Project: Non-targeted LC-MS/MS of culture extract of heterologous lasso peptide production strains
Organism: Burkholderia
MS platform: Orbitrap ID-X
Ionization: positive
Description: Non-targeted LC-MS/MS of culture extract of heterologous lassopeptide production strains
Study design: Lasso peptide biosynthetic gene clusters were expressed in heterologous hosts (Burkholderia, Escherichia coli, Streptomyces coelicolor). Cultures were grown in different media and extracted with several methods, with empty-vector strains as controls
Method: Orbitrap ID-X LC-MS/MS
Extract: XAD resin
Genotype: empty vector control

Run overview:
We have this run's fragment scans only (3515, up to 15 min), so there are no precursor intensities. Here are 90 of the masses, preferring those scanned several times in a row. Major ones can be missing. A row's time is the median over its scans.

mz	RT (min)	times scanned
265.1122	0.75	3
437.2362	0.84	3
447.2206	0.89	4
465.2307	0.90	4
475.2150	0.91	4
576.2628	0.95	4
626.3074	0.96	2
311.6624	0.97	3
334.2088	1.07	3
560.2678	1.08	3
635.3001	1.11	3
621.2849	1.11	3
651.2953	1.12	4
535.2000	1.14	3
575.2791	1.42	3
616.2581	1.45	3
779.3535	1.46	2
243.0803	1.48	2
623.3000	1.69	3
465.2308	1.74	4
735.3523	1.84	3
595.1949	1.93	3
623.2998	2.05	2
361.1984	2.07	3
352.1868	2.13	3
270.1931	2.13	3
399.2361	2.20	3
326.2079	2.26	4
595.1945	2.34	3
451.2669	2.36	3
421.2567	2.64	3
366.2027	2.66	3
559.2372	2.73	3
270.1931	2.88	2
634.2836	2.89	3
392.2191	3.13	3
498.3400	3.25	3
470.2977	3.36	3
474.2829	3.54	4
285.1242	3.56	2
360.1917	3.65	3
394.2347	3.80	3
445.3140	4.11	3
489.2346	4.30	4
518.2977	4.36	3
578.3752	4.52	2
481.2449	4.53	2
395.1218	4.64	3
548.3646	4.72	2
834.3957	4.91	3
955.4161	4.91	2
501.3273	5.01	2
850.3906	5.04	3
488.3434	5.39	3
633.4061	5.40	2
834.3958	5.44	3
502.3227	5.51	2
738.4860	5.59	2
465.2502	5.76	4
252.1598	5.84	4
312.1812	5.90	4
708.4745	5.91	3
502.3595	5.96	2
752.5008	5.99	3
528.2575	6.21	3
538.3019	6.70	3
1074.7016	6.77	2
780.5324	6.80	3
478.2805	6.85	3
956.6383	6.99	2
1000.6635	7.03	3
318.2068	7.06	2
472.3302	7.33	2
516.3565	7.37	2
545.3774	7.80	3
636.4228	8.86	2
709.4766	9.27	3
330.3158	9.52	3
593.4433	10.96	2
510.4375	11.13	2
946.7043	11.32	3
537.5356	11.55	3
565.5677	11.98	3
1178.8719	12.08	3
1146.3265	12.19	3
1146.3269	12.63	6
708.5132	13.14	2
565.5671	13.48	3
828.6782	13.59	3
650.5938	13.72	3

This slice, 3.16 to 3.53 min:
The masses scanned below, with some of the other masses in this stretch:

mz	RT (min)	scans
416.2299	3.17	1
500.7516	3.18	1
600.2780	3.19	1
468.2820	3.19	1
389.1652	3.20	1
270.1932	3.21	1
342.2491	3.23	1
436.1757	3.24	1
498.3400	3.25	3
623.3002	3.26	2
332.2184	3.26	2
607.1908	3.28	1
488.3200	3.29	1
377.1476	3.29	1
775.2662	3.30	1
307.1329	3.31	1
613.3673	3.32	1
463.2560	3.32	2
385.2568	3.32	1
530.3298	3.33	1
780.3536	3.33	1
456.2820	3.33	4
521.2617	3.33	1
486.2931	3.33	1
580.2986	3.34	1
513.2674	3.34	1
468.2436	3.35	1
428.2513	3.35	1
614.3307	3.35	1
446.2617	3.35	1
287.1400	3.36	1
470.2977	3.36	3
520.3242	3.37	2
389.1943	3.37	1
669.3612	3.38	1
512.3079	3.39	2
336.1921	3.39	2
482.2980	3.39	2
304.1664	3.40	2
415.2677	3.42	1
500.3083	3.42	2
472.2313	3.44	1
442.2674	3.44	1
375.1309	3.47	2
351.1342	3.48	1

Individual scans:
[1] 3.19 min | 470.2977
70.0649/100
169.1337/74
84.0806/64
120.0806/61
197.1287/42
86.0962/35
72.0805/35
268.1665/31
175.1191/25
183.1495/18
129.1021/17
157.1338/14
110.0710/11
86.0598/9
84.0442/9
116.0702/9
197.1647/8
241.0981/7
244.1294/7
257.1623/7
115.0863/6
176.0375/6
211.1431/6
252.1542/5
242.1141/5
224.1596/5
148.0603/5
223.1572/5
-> Tentative composition C22H40N5O6+. Confidence 0.54.
Annotated peaks:
  268.1665 C13H22N3O3+
  244.1294 C10H18N3O4+
  242.1141 C10H16N3O4+
  241.0981 C14H13N2O2+
  197.1647 C11H21N2O+
  197.1287 C10H17N2O2+
  183.1495 C10H19N2O+
  175.1191 C6H15N4O2+
  169.1337 C9H17N2O+
  157.1338 C8H17N2O+
  148.0603 C5H10NO4+
  129.1021 C6H13N2O+
  120.0806 C8H10N+
  116.0702 C5H10NO2+
  115.0863 C5H11N2O+
  110.0710 C5H8N3+
  86.0962 C5H12N+
  86.0598 C4H8NO+
  84.0806 C5H10N+
  84.0442 C4H6NO+
  72.0805 C4H10N+
  70.0649 C4H8N+
Candidates for C22H39N5O6 [M+H]+, with the chance of each:
  CC(C)C(NC(=O)C(NC(=O)CNC(=O)C(NC(=O)C1CCCN1)C(C)C)C(C)C)C(=O)O (0.10)
  something else (0.90)

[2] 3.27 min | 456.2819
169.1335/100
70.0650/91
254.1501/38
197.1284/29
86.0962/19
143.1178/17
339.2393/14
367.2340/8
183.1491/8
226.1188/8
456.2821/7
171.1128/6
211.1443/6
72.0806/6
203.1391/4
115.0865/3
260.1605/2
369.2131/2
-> Ion C21H38N5O6+, likely [M+H]+ of C21H37N5O6; structure open. Confidence 0.93. Class: Polypeptides.
Annotated peaks:
  456.2821 C21H38N5O6+ precursor
  367.2340 C18H31N4O4+ loss of C3H7NO2
  339.2393 C17H31N4O3+
  254.1501 C12H20N3O3+
  226.1188 C10H16N3O3+
  211.1443 C11H19N2O2+
  203.1391 C9H19N2O3+
  197.1284 C10H17N2O2+
  183.1491 C10H19N2O+
  171.1128 C8H15N2O2+
  169.1335 C9H17N2O+
  143.1178 C7H15N2O+
  86.0962 C5H12N+
  72.0806 C4H10N+
  70.0650 C4H8N+

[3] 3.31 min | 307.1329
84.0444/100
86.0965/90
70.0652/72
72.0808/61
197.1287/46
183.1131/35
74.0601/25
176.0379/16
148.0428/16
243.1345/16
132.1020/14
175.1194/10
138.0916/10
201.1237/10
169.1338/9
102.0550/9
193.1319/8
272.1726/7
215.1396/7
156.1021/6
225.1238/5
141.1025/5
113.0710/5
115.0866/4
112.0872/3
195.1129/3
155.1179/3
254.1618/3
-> Ion C12H23N2O5S+, likely [M+H]+ of C12H22N2O5S; structure open. Confidence 0.96. Class: Carboxylic acids and derivatives.
Annotated peaks:
  243.1345 C11H19N2O4+ loss of CH4OS
  225.1238 C11H17N2O3+
  215.1396 C10H19N2O3+ loss of C2H4O2S
  201.1237 C9H17N2O3+
  197.1287 C10H17N2O2+
  183.1131 C9H15N2O2+
  176.0379 C6H10NO3S+
  169.1338 C9H17N2O+
  156.1021 C8H14NO2+
  148.0428 C5H10NO2S+
  141.1025 C7H13N2O+
  138.0916 C8H12NO+
  132.1020 C6H14NO2+
  115.0866 C5H11N2O+
  113.0710 C5H9N2O+
  102.0550 C4H8NO2+
  86.0965 C5H12N+
  84.0444 C4H6NO+
  74.0601 C3H8NO+
  72.0808 C4H10N+
  70.0652 C4H8N+

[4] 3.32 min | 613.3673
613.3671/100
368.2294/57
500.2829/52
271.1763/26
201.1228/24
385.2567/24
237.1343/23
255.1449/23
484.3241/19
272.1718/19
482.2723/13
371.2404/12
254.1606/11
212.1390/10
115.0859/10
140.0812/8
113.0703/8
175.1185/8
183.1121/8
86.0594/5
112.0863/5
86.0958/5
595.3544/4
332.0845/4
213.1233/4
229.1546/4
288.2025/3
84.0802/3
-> Mass differences fit C5H7NO3 to 484.3241. No formula scored well. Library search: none.

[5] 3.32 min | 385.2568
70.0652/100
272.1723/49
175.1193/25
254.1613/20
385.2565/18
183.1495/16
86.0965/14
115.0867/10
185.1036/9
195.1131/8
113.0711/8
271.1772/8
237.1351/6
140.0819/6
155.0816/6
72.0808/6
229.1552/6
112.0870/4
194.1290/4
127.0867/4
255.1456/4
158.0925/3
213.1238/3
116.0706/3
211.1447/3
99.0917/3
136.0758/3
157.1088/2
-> Ion formula C17H33N6O4+; adduct and structure open. Confidence 1.00.
Annotated peaks:
  385.2565 C17H33N6O4+ precursor
  272.1723 C11H22N5O3+
  271.1772 C12H23N4O3+
  254.1613 C11H20N5O2+
  237.1351 C11H17N4O2+
  229.1552 C11H21N2O3+
  195.1131 C10H15N2O2+
  194.1290 C10H16N3O+
  185.1036 C7H13N4O2+
  183.1495 C10H19N2O+
  175.1193 C6H15N4O2+
  155.0816 C7H11N2O2+
  140.0819 C6H10N3O+
  115.0867 C5H11N2O+
  113.0711 C5H9N2O+
  112.0870 C5H10N3+
  86.0965 C5H12N+
  72.0808 C4H10N+
  70.0652 C4H8N+

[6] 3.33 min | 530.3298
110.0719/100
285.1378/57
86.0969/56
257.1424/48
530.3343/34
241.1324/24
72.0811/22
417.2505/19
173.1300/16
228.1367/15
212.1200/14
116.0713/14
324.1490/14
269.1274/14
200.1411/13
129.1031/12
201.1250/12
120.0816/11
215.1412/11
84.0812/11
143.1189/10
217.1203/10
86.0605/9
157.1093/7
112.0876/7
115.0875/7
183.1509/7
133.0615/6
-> By mass alone: 86.0969 C5H12N+, 86.0605 C4H8NO+, 84.0812 C5H10N+, 72.0811 C4H10N+. No formula scored well. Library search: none.

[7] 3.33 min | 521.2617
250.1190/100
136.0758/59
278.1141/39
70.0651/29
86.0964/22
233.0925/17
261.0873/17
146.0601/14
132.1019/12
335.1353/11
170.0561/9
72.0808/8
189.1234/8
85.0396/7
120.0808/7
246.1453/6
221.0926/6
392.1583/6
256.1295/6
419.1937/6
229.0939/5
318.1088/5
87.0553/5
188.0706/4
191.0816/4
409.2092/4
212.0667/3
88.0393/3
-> Ion C25H37N4O8+, likely [M+H]+ of C25H36N4O8; structure open. Confidence 0.74.
Annotated peaks:
  419.1937 C20H27N4O6+
  335.1353 C15H19N4O5+
  318.1088 C15H16N3O5+
  278.1141 C13H16N3O4+
  261.0873 C13H13N2O4+
  256.1295 C11H18N3O4+
  250.1190 C12H16N3O3+
  246.1453 C10H20N3O4+
  233.0925 C12H13N2O3+
  229.0939 C8H13N4O4+
  221.0926 C11H13N2O3+
  189.1234 C8H17N2O3+
  188.0706 C11H10NO2+
  170.0561 C6H8N3O3+
  146.0601 C9H8NO+
  136.0758 C8H10NO+
  132.1019 C6H14NO2+
  120.0808 C8H10N+
  87.0553 C3H7N2O+
  86.0964 C5H12N+
  85.0396 C3H5N2O+
  72.0808 C4H10N+
  70.0651 C4H8N+

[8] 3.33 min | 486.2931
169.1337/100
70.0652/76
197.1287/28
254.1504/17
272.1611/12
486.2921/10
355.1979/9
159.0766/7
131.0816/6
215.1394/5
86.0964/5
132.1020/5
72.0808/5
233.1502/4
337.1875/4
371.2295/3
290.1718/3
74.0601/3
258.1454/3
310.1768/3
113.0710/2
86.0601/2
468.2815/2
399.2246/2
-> Ion C22H40N5O7+, likely [M+H]+ of C22H39N5O7; structure open. Confidence 0.99. Class: Polypeptides.
Annotated peaks:
  486.2921 C22H40N5O7+ precursor
  355.1979 C16H27N4O5+
  337.1875 C16H25N4O4+
  272.1611 C12H22N3O4+
  254.1504 C12H20N3O3+
  233.1502 C10H21N2O4+
  215.1394 C10H19N2O3+
  197.1287 C10H17N2O2+
  169.1337 C9H17N2O+
  159.0766 C6H11N2O3+
  132.1020 C6H14NO2+
  131.0816 C5H11N2O2+
  86.0964 C5H12N+
  72.0808 C4H10N+
  70.0652 C4H8N+
Candidates for C22H39N5O7 [M+H]+, with the chance of each:
  CC(C)CC(NC(=O)C(NC(=O)CNC(=O)C(NC(=O)C1CCCN1)C(C)C)C(C)O)C(=O)O (in silico) (0.12)
  CCC(C)C(NC(=O)C(NC(=O)CNC(=O)C(NC(=O)C1CCCN1)C(C)C)C(C)O)C(=O)O (in silico) (0.09)
  something else (0.79)

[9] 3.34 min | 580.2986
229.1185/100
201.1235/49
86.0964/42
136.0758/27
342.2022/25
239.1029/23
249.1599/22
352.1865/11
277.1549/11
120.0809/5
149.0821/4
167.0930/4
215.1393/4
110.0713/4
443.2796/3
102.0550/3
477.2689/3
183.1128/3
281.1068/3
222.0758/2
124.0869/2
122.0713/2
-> Ion C27H42N5O9+, likely [M+H]+ of C27H41N5O9; structure open. Confidence 0.98. Class: Polypeptides.
Annotated peaks:
  352.1865 C17H26N3O5+
  342.2022 C16H28N3O5+
  277.1549 C15H21N2O3+
  249.1599 C14H21N2O2+
  239.1029 C11H15N2O4+
  229.1185 C10H17N2O4+
  201.1235 C9H17N2O3+
  149.0821 C7H9N4+
  136.0758 C8H10NO+
  120.0809 C8H10N+
  86.0964 C5H12N+

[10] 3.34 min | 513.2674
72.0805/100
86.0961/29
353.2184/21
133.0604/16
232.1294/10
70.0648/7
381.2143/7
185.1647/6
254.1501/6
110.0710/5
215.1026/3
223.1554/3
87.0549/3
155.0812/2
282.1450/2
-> By mass alone: 86.0961 C5H12N+, 72.0805 C4H10N+, 70.0648 C4H8N+. No formula scored well. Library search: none.

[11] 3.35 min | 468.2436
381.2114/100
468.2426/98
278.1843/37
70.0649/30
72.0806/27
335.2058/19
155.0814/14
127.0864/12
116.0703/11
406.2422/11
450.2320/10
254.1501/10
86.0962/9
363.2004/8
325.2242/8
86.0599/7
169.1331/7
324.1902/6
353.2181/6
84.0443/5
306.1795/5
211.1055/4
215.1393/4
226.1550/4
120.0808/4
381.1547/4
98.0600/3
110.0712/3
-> Tentative composition C19H35N5NaO7+. Confidence 0.57.
Annotated peaks:
  468.2426 C19H35N5NaO7+ precursor
  450.2320 C19H33N5NaO6+ loss of H2O
  406.2422 C18H33N5NaO4+ loss of CH2O3
  381.2114 C16H30N4NaO5+ loss of C3H5NO2
  363.2004 C16H28N4NaO4+
  353.2181 C17H29N4O4+
  325.2242 C16H29N4O3+
  324.1902 C14H27N3NaO4+
  306.1795 C14H25N3NaO3+
  278.1843 C13H25N3NaO2+
  254.1501 C12H20N3O3+
  211.1055 C8H16N2NaO3+
  169.1331 C9H17N2O+
  155.0814 C7H11N2O2+
  127.0864 C6H11N2O+
  116.0703 C5H10NO2+
  86.0962 C5H12N+
  86.0599 C4H8NO+
  84.0443 C4H6NO+
  72.0806 C4H10N+
  70.0649 C4H8N+

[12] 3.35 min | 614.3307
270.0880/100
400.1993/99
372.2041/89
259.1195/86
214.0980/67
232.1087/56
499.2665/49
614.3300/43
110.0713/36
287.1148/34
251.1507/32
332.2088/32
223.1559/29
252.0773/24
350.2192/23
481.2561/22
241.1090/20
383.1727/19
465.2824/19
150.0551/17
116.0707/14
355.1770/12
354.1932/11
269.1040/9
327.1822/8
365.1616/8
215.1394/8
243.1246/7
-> Tentative composition C30H44N7O7+. Confidence 0.57.
Annotated peaks:
  614.3300 C30H44N7O7+ precursor
  499.2665 C25H35N6O5+
  481.2561 C25H33N6O4+
  465.2824 C22H37N6O5+
  372.2041 C19H26N5O3+
  365.1616 C20H21N4O3+
  355.1770 C19H23N4O3+
  354.1932 C19H24N5O2+
  350.2192 C17H28N5O3+
  332.2088 C17H26N5O2+
  327.1822 C18H23N4O2+
  287.1148 C14H15N4O3+
  270.0880 C14H12N3O3+
  269.1040 C14H13N4O2+
  259.1195 C13H15N4O2+
  252.0773 C14H10N3O2+
  251.1507 C12H19N4O2+
  243.1246 C13H15N4O+
  241.1090 C13H13N4O+
  232.1087 C12H14N3O2+
  223.1559 C11H19N4O+
  215.1394 C10H19N2O3+
  214.0980 C12H12N3O+
  150.0551 C8H8NO2+
  116.0707 C5H10NO2+
  110.0713 C5H8N3+

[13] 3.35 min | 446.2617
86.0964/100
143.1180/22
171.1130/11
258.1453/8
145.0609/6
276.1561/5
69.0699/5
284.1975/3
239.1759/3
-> Ion C19H36N5O7+, likely [M+H]+ of C19H35N5O7; structure open. Confidence 0.98. Class: Polypeptides.
Annotated peaks:
  276.1561 C11H22N3O5+
  258.1453 C11H20N3O4+
  171.1130 C8H15N2O2+
  145.0609 C5H9N2O3+
  143.1180 C7H15N2O+
  86.0964 C5H12N+
  69.0699 C5H9+

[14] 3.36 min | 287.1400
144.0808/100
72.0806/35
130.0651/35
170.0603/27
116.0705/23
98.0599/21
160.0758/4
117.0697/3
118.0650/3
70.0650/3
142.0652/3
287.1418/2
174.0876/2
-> Ion formula C16H19N2O3+; adduct and structure open. Confidence 0.99. Class: Carboxylic acids and derivatives.
Annotated peaks:
  287.1418 C16H19N2O3+ precursor
  170.0603 C11H8NO+
  144.0808 C10H10N+
  130.0651 C9H8N+
  116.0705 C5H10NO2+
  98.0599 C5H8NO+
  72.0806 C4H10N+

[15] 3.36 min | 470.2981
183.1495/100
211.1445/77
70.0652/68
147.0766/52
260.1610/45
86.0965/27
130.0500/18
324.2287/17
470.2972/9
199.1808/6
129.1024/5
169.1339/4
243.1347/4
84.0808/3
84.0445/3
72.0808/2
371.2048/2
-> Ion C22H40N5O6+, likely [M+H]+ of C22H39N5O6; structure open. Confidence 0.98. Class: Polypeptides.
Annotated peaks:
  470.2972 C22H40N5O6+ precursor
  324.2287 C17H30N3O3+
  260.1610 C11H22N3O4+
  211.1445 C11H19N2O2+
  199.1808 C11H23N2O+
  183.1495 C10H19N2O+
  147.0766 C5H11N2O3+
  130.0500 C5H8NO3+
  129.1024 C6H13N2O+
  86.0965 C5H12N+
  70.0652 C4H8N+

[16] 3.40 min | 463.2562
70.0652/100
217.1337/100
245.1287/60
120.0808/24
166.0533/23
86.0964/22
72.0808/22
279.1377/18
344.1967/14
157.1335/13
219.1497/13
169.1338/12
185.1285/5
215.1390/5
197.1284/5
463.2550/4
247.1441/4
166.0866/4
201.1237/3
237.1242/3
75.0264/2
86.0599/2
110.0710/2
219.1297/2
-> Ion C23H35N4O6+, likely [M+H]+ of C23H34N4O6; structure open. Confidence 0.87. Class: Polypeptides. A better scan would help confirm this.
Annotated peaks:
  463.2550 C23H35N4O6+ precursor
  344.1967 C19H26N3O3+
  245.1287 C14H17N2O2+
  219.1497 C13H19N2O+
  217.1337 C13H17N2O+
  215.1390 C10H19N2O3+
  197.1284 C10H17N2O2+
  185.1285 C9H17N2O2+
  169.1338 C9H17N2O+
  166.0533 C11H6N2+•
  157.1335 C8H17N2O+
  120.0808 C8H10N+
  86.0964 C5H12N+
  72.0808 C4H10N+
  70.0652 C4H8N+

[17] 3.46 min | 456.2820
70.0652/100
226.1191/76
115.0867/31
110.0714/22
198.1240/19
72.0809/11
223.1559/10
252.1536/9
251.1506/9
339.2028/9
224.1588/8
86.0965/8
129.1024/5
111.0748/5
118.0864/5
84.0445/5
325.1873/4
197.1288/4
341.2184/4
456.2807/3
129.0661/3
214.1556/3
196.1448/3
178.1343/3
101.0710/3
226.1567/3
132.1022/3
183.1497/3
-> Ion C21H38N5O6+, likely [M+H]+ of C21H37N5O6; structure open. A better scan would help confirm this. Confidence 0.88.
Annotated peaks:
  456.2807 C21H38N5O6+ precursor
  339.2028 C16H27N4O4+
  325.1873 C15H25N4O4+
  251.1506 C12H19N4O2+
  226.1191 C10H16N3O3+
  223.1559 C11H19N4O+
  198.1240 C9H16N3O2+
  197.1288 C10H17N2O2+
  129.1024 C6H13N2O+
  118.0864 C5H12NO2+
  115.0867 C5H11N2O+
  110.0714 C5H8N3+
  86.0965 C5H12N+
  84.0445 C4H6NO+
  72.0809 C4H10N+
  70.0652 C4H8N+

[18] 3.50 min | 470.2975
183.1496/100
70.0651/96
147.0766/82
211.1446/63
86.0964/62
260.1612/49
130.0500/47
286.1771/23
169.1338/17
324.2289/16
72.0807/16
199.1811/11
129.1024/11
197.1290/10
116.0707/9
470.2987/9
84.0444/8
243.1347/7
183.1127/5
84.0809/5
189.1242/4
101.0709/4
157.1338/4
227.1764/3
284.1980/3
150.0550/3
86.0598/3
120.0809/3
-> Ion C22H40N5O6+, likely [M+H]+ of C22H39N5O6; structure open. Confidence 0.97.
Annotated peaks:
  470.2987 C22H40N5O6+ precursor
  324.2289 C17H30N3O3+
  286.1771 C13H24N3O4+
  260.1612 C11H22N3O4+
  243.1347 C11H19N2O4+
  211.1446 C11H19N2O2+
  199.1811 C11H23N2O+
  197.1290 C10H17N2O2+
  189.1242 C8H17N2O3+
  183.1496 C10H19N2O+
  183.1127 C9H15N2O2+
  169.1338 C9H17N2O+
  147.0766 C5H11N2O3+
  130.0500 C5H8NO3+
  129.1024 C6H13N2O+
  116.0707 C5H10NO2+
  86.0964 C5H12N+
  84.0809 C5H10N+
  84.0444 C4H6NO+
  72.0807 C4H10N+
  70.0651 C4H8N+

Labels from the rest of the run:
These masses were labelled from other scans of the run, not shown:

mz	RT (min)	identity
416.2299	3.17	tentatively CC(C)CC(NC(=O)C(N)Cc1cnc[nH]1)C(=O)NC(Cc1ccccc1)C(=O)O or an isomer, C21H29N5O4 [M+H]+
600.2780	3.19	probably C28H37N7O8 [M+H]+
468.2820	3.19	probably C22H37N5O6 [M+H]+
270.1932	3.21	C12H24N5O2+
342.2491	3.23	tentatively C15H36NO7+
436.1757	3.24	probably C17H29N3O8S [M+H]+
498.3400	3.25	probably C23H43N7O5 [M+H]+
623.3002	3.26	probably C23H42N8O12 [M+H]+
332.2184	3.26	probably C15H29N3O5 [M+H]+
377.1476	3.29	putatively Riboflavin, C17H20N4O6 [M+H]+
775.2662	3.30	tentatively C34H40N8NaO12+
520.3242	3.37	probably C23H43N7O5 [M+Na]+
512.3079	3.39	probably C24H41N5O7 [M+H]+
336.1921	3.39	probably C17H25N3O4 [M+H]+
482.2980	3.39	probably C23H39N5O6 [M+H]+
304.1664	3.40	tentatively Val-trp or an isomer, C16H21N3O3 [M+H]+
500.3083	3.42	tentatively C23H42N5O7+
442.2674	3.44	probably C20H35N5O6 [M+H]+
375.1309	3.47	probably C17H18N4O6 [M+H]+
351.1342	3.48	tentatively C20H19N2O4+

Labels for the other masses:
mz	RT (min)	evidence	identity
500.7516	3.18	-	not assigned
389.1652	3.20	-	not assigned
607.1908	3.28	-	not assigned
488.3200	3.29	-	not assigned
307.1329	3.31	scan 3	probably C12H22N2O5S [M+H]+
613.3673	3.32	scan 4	not assigned
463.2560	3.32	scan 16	probably C23H34N4O6 [M+H]+
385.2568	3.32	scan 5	C17H33N6O4+
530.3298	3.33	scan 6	not assigned
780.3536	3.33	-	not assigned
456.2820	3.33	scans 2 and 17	probably C21H37N5O6 [M+H]+
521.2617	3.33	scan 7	probably C25H36N4O8 [M+H]+
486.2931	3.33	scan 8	probably C22H39N5O7 [M+H]+
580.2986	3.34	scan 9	probably C27H41N5O9 [M+H]+
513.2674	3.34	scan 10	not assigned
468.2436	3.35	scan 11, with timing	probably [M+Na]+ of the molecule that gives 446.2617 (C19H35N5O7)
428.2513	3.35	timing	probably [M+H-H2O]+ of the molecule that gives 446.2617 (C19H35N5O7)
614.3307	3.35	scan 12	tentatively C30H44N7O7+
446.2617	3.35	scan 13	probably C19H35N5O7 [M+H]+
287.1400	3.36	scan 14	C16H19N2O3+
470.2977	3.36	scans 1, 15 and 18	probably C22H39N5O6 [M+H]+
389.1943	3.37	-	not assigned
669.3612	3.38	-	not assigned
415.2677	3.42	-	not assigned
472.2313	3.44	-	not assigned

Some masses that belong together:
- At 3.35 min, 3 masses probably come from one molecule, C19H35N5O7: 446.2617 [M+H]+, 468.2436 [M+Na]+ and 428.2513 [M+H-H2O]+.